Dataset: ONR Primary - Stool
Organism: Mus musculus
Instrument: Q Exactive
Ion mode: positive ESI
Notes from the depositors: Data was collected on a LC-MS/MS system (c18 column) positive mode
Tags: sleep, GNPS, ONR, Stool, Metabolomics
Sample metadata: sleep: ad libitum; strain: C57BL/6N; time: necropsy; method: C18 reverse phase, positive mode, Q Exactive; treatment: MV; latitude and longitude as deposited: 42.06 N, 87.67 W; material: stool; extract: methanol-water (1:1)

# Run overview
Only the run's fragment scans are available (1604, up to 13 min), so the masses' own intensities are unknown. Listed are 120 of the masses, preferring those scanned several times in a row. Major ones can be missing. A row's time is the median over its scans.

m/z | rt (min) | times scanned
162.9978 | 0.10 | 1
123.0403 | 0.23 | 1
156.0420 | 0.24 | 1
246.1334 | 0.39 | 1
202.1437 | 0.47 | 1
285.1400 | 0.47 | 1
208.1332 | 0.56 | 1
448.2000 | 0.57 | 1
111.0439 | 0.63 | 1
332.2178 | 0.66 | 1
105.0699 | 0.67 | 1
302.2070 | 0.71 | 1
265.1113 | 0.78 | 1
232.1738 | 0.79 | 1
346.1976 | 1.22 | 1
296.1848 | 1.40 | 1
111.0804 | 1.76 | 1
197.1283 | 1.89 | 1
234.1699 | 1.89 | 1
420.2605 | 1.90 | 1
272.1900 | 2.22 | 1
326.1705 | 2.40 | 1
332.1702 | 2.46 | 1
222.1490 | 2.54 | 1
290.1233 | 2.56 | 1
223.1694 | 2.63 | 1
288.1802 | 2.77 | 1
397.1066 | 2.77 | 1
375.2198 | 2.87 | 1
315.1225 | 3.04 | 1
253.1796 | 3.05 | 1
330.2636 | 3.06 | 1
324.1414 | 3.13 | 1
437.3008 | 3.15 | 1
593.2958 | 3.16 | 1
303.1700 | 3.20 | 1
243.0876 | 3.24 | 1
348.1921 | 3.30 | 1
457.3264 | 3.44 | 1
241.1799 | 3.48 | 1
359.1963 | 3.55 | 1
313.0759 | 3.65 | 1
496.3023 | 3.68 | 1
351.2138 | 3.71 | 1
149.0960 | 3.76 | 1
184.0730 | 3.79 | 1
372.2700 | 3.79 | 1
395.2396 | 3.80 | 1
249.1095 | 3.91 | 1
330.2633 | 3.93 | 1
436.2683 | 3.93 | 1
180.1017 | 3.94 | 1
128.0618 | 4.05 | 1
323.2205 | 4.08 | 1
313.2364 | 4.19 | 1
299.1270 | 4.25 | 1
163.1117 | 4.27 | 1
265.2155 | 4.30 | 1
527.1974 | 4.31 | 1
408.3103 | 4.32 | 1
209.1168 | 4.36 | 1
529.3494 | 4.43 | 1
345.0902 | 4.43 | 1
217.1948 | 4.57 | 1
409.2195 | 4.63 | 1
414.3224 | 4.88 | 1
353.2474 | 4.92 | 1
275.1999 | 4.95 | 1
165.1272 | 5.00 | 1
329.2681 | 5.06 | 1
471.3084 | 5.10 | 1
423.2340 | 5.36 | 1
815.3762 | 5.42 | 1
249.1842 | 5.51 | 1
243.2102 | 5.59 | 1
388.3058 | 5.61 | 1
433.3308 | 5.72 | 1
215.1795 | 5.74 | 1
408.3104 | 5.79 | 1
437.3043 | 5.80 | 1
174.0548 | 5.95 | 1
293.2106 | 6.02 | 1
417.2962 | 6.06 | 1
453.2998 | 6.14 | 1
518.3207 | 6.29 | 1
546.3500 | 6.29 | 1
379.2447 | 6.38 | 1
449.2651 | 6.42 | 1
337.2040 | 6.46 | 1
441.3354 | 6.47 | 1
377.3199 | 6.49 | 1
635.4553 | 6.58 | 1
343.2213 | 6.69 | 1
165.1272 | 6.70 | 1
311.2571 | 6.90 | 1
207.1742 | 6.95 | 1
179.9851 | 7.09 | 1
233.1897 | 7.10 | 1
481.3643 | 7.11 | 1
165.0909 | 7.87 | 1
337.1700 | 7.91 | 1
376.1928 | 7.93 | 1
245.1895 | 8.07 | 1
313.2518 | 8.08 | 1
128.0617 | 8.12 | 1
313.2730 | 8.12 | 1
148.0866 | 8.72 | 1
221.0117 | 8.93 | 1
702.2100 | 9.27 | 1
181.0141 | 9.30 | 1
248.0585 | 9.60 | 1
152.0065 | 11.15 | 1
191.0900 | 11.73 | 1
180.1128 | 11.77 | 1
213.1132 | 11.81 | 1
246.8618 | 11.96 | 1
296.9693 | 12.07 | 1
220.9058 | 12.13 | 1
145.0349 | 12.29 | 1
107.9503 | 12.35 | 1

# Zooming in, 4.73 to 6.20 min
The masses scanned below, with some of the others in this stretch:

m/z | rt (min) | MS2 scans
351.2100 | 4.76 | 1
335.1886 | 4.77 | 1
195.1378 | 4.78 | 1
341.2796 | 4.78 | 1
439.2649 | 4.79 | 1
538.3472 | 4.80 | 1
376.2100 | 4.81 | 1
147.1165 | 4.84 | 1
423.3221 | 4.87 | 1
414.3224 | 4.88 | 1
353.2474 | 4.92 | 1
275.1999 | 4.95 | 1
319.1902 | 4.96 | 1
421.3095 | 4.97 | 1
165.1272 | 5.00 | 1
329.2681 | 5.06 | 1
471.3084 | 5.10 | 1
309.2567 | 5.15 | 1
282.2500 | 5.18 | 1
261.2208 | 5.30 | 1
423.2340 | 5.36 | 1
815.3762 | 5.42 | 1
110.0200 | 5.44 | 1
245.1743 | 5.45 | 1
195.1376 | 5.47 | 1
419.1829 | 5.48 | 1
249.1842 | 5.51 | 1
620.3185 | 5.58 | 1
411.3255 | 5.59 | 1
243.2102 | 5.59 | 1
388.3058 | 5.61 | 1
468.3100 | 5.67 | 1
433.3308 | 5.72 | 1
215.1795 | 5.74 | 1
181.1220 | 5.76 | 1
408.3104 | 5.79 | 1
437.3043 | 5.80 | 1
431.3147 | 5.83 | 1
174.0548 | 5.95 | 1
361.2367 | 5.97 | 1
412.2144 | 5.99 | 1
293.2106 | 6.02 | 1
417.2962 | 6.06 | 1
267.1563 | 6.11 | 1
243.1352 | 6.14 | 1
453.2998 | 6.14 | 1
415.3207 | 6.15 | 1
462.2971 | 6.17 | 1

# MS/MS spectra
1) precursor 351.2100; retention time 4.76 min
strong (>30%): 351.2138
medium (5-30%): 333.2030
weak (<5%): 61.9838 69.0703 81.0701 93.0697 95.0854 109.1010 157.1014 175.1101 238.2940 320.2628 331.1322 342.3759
Small ions: 157.1014 C12H13+, 109.1010 C8H13+, 95.0854 C7H11+, 93.0697 C7H9+, 81.0701 C6H9+, 69.0703 C5H9+.

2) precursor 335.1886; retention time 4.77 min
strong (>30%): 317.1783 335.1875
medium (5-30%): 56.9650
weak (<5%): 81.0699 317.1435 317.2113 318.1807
Best ion formula, uncertain: C19H28ClN2O+. This scan alone may not settle the call. (p = 0.81).
Fragment ions: m/z 81.0699 C6H9+; m/z 317.1783 C19H26ClN2+ (loss of H2O); m/z 335.1875 precursor

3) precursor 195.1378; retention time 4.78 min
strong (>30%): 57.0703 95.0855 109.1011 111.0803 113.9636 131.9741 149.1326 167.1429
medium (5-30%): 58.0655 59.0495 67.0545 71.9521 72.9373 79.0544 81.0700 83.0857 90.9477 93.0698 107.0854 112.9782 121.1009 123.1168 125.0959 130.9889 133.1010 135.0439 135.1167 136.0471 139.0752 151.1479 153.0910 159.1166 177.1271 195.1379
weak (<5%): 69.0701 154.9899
Likely formula C12H18O2 ([M+H]+, ion C12H19O2+). (p = 0.73).
Fragment ions: m/z 57.0703 C4H9+ (loss of C8H10O2); m/z 59.0495 C3H7O+ (loss of C9H12O); m/z 67.0545 C5H7+ (loss of C7H12O2); m/z 69.0701 C5H9+ (loss of C7H10O2); m/z 79.0544 C6H7+ (loss of C6H12O2); m/z 81.0700 C6H9+ (loss of C6H10O2); m/z 83.0857 C6H11+ (loss of C6H8O2); m/z 93.0698 C7H9+ (loss of C5H10O2); m/z 95.0855 C7H11+ (loss of C5H8O2); m/z 107.0854 C8H11+ (loss of C4H8O2); m/z 109.1011 C8H13+ (loss of C4H6O2); m/z 111.0803 C7H11O+ (loss of C5H8O); m/z 121.1009 C9H13+ (loss of C3H6O2); m/z 123.1168 C9H15+ (loss of C3H4O2); m/z 125.0959 C8H13O+ (loss of C4H6O); m/z 133.1010 C10H13+ (loss of C2H6O2); m/z 135.1167 C10H15+ (loss of C2H4O2); m/z 139.0752 C8H11O2+ (loss of C4H8); m/z 149.1326 C11H17+ (loss of CH2O2); m/z 151.1479 C11H19+ (loss of CO2); m/z 153.0910 C9H13O2+ (loss of C3H6); m/z 159.1166 C12H15+ (loss of 2 H2O); m/z 167.1429 C11H19O+ (loss of CO); m/z 177.1271 C12H17O+ (loss of H2O); m/z 195.1379 precursor

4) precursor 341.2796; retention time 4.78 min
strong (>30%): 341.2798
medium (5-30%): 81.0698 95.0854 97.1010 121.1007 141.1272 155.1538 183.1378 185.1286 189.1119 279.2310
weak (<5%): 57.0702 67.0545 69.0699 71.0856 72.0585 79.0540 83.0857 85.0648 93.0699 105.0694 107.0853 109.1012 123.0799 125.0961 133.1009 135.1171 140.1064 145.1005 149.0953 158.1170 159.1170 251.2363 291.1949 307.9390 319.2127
Best ion formula, uncertain: C19H37N2O3+. This scan alone may not settle the call. (p = 0.85).
Fragment ions: m/z 57.0702 C4H9+; m/z 67.0545 C5H7+; m/z 69.0699 C5H9+; m/z 71.0856 C5H11+; m/z 79.0540 C6H7+; m/z 81.0698 C6H9+; m/z 83.0857 C6H11+; m/z 85.0648 C5H9O+; m/z 93.0699 C7H9+; m/z 95.0854 C7H11+; m/z 97.1010 C7H13+; m/z 105.0694 C8H9+; m/z 107.0853 C8H11+; m/z 109.1012 C8H13+; m/z 121.1007 C9H13+; m/z 123.0799 C8H11O+; m/z 125.0961 C8H13O+; m/z 133.1009 C10H13+; m/z 135.1171 C10H15+; m/z 140.1064 C8H14NO+; m/z 141.1272 C9H17O+; m/z 145.1005 C11H13+; m/z 149.0953 C10H13O+; m/z 155.1538 C9H19N2+ (loss of C10H18O3); m/z 158.1170 C8H16NO2+ (loss of C11H21NO); m/z 159.1170 C12H15+; m/z 183.1378 C11H19O2+ (loss of C8H18N2O); m/z 185.1286 C9H17N2O2+ (loss of C10H20O); m/z 251.2363 C17H31O+ (loss of C2H6N2O2); m/z 279.2310 C18H31O2+ (loss of CH6N2O); m/z 341.2798 precursor

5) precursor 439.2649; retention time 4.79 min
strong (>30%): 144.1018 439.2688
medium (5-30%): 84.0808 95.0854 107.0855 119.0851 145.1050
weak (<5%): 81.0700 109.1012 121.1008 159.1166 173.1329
Small ions: 144.1018 C7H14NO2+, 119.0851 C9H11+, 107.0855 C8H11+, 95.0854 C7H11+, 84.0808 C5H10N+. Candidate ion formulas, none certain: C19H39N2O9+ 0.28.

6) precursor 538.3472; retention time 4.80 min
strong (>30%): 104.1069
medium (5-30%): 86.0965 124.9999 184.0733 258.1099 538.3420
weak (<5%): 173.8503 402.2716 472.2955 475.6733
Tentatively the lipid LPC 18:1;O (C26H52NO8P, [M+H]+). (p = 0.62).
Fragment ions: m/z 86.0965 C5H12N+; m/z 104.1069 C5H14NO+; m/z 124.9999 C2H6O4P+; m/z 184.0733 C5H15NO4P+; m/z 258.1099 C8H21NO6P+

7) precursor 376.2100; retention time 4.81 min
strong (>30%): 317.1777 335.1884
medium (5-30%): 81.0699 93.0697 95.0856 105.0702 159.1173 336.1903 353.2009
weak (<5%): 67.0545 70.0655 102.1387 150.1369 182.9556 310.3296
Small ions: 159.1173 C12H15+, 105.0702 C8H9+, 95.0856 C7H11+, 93.0697 C7H9+, 81.0699 C6H9+.

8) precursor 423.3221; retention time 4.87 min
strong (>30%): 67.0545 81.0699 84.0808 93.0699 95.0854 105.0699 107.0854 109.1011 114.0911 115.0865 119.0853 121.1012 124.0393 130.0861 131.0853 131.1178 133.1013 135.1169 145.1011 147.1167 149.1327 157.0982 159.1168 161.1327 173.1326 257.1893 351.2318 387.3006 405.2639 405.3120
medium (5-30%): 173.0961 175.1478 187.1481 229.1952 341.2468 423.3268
Mass differences fit H2O to 405.3120, 2 H2O to 387.3006. Small ions: 173.1326 C13H17+, 161.1327 C12H17+, 159.1168 C12H15+, 149.1327 C11H17+, 147.1167 C11H15+, 145.1011 C11H13+, 135.1169 C10H15+, 133.1013 C10H13+, 131.1178 C6H15N2O+, 131.0853 C10H11+, 130.0861 C6H12NO2+, 124.0393 C6H6NO2+, 121.1012 C9H13+, 119.0853 C9H11+, 115.0865 C5H11N2O+, 114.0911 C6H12NO+, 109.1011 C8H13+, 107.0854 C8H11+, 105.0699 C8H9+, 95.0854 C7H11+, 93.0699 C7H9+, 84.0808 C5H10N+, 81.0699 C6H9+, 67.0545 C5H7+. Commonly read as 84.0808 (lysine or pipecolate immonium), though other structures fit.

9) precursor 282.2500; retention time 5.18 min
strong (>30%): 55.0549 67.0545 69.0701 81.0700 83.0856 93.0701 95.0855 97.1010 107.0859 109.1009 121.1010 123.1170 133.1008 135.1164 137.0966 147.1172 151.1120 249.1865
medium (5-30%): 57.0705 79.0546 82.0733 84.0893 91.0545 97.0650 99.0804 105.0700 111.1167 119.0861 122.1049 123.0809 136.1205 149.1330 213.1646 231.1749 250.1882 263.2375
Composition C18H33O2+; not identified further. What was isolated is the M+1 isotope of that ion. (p = 0.92)

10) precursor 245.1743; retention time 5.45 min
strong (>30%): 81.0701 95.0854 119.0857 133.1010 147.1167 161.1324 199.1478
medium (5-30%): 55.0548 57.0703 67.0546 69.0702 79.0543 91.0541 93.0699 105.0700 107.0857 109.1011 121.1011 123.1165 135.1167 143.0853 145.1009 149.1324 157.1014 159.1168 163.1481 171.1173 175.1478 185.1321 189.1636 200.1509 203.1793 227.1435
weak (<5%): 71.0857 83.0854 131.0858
Best ion formula, uncertain: C13H25O4+. (p = 0.69).
Fragment ions: m/z 55.0548 C4H7+ (loss of C9H18O4); m/z 57.0703 C4H9+ (loss of C9H16O4); m/z 67.0546 C5H7+ (loss of C8H18O4); m/z 69.0702 C5H9+ (loss of C8H16O4); m/z 71.0857 C5H11+ (loss of C8H14O4); m/z 79.0543 C6H7+; m/z 81.0701 C6H9+ (loss of C7H16O4); m/z 83.0854 C6H11+ (loss of C7H14O4); m/z 91.0541 C7H7+; m/z 93.0699 C7H9+; m/z 95.0854 C7H11+ (loss of C6H14O4); m/z 105.0700 C8H9+; m/z 107.0857 C8H11+; m/z 109.1011 C8H13+ (loss of C5H12O4); m/z 119.0857 C9H11+; m/z 121.1011 C9H13+; m/z 123.1165 C9H15+ (loss of C4H10O4); m/z 131.0858 C10H11+; m/z 133.1010 C10H13+; m/z 135.1167 C10H15+; m/z 143.0853 C11H11+; m/z 145.1009 C11H13+; m/z 147.1167 C11H15+; m/z 149.1324 C11H17+; m/z 157.1014 C12H13+; m/z 159.1168 C12H15+; m/z 161.1324 C12H17+; m/z 163.1481 C12H19+

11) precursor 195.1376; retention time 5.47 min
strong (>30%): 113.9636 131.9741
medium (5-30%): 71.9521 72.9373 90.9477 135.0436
Likely formula C12H18O2 ([M+H]+, ion C12H19O2+). Much of the strong signal is not assigned to this ion.

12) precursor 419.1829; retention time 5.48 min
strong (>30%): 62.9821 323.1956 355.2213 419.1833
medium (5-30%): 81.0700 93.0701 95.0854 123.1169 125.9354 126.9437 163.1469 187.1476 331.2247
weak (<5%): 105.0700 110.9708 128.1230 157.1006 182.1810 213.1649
Best ion formula, uncertain: C24H28NaO5+. Another ion of the same compound would help confirm this. Much of the strong signal is not assigned to this ion.

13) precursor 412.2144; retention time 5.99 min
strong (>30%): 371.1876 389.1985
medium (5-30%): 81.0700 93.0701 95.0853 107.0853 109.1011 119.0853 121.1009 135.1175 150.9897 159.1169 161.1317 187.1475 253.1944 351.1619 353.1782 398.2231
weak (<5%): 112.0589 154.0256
Small ions: 161.1317 C12H17+, 159.1169 C12H15+, 121.1009 C9H13+, 119.0853 C9H11+, 109.1011 C8H13+, 107.0853 C8H11+, 95.0853 C7H11+, 93.0701 C7H9+, 81.0700 C6H9+.

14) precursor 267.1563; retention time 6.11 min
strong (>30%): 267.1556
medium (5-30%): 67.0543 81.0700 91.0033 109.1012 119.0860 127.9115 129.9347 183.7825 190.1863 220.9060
Composition C13H24NaO4+; not identified further. Another ion of the same compound would help confirm this.

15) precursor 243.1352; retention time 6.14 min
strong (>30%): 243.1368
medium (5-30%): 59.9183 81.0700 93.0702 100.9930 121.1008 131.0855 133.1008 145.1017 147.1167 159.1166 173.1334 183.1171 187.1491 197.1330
Composition C14H20NaO2+; not identified further. Another ion of the same compound would help confirm this. (p = 0.94).
Fragment ions: m/z 81.0700 C6H9+ (loss of C8H11NaO2); m/z 93.0702 C7H9+ (loss of C7H11NaO2); m/z 121.1008 C9H13+ (loss of C5H7NaO2); m/z 131.0855 C10H11+ (loss of C4H9NaO2); m/z 133.1008 C10H13+ (loss of C4H7NaO2); m/z 145.1017 C11H13+ (loss of C3H7NaO2); m/z 147.1167 C11H15+ (loss of C3H5NaO2); m/z 159.1166 C12H15+ (loss of C2H5NaO2); m/z 183.1171 C14H15+; m/z 243.1368 precursor

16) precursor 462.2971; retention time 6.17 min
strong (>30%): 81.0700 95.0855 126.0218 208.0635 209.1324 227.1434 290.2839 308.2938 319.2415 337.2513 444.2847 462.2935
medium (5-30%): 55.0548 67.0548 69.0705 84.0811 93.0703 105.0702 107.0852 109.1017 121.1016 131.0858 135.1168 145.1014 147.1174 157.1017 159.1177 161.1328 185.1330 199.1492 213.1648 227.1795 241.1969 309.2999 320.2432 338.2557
Composition C23H45NO6P+; not identified further. Another ion of the same compound would help confirm this. (p = 0.92).
Fragment ions: m/z 55.0548 C4H7+; m/z 67.0548 C5H7+; m/z 69.0705 C5H9+; m/z 81.0700 C6H9+; m/z 84.0811 C5H10N+; m/z 93.0703 C7H9+; m/z 95.0855 C7H11+; m/z 105.0702 C8H9+; m/z 107.0852 C8H11+; m/z 109.1017 C8H13+; m/z 121.1016 C9H13+; m/z 131.0858 C10H11+; m/z 135.1168 C10H15+; m/z 145.1014 C11H13+; m/z 147.1174 C11H15+; m/z 157.1017 C12H13+; m/z 159.1177 C12H15+; m/z 161.1328 C12H17+; m/z 185.1330 C14H17+; m/z 209.1324 C16H17+; m/z 227.1434 C16H19O+; m/z 227.1795 C17H23+; m/z 290.2839 C20H36N+ (loss of C3H9O6P); m/z 308.2938 C20H38NO+ (loss of C3H7O5P); m/z 337.2513 C17H38O4P+ (loss of C6H7NO2); m/z 462.2935 precursor

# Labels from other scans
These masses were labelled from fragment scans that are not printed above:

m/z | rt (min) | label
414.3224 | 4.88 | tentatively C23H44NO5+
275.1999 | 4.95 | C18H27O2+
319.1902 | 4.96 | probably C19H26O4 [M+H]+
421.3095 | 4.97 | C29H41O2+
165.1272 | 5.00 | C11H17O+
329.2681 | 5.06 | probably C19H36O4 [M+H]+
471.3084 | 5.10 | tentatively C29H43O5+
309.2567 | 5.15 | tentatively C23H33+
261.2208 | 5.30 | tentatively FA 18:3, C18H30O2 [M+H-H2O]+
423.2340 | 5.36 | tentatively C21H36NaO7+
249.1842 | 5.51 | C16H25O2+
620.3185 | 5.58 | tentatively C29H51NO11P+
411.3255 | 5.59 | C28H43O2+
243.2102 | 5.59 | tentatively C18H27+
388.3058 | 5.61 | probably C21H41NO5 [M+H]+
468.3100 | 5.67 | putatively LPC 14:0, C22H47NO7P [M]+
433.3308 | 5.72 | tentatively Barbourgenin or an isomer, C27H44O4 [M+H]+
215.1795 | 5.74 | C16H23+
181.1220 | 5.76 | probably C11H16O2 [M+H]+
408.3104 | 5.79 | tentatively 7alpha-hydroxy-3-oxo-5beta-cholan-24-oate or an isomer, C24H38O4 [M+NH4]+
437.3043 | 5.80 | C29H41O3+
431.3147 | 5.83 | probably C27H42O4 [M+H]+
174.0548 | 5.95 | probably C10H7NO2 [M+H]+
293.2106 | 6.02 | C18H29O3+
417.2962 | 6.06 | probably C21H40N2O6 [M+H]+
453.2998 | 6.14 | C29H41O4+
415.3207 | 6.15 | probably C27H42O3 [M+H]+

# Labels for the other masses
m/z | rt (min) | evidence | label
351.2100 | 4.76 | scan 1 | no label
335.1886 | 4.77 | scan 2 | tentatively C19H28ClN2O+
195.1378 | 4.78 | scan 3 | probably C12H18O2 [M+H]+
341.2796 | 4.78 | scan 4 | tentatively C19H37N2O3+
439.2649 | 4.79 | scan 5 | no label
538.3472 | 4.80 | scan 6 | tentatively LPC 18:1;O, C26H52NO8P [M+H]+
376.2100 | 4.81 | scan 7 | no label
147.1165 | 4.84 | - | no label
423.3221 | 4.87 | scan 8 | no label
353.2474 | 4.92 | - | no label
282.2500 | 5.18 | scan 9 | perhaps an isotope peak of C18H33O2+
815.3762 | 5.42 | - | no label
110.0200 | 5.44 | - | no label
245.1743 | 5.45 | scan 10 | tentatively C13H25O4+
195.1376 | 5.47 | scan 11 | probably C12H18O2 [M+H]+ (the spectrum may be mixed)
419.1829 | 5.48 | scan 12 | tentatively C24H28NaO5+ (the spectrum may be mixed)
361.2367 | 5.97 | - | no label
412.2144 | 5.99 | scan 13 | no label
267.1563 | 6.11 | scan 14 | probably C13H24NaO4+
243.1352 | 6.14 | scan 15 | probably C14H20NaO2+
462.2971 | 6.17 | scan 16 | probably C23H45NO6P+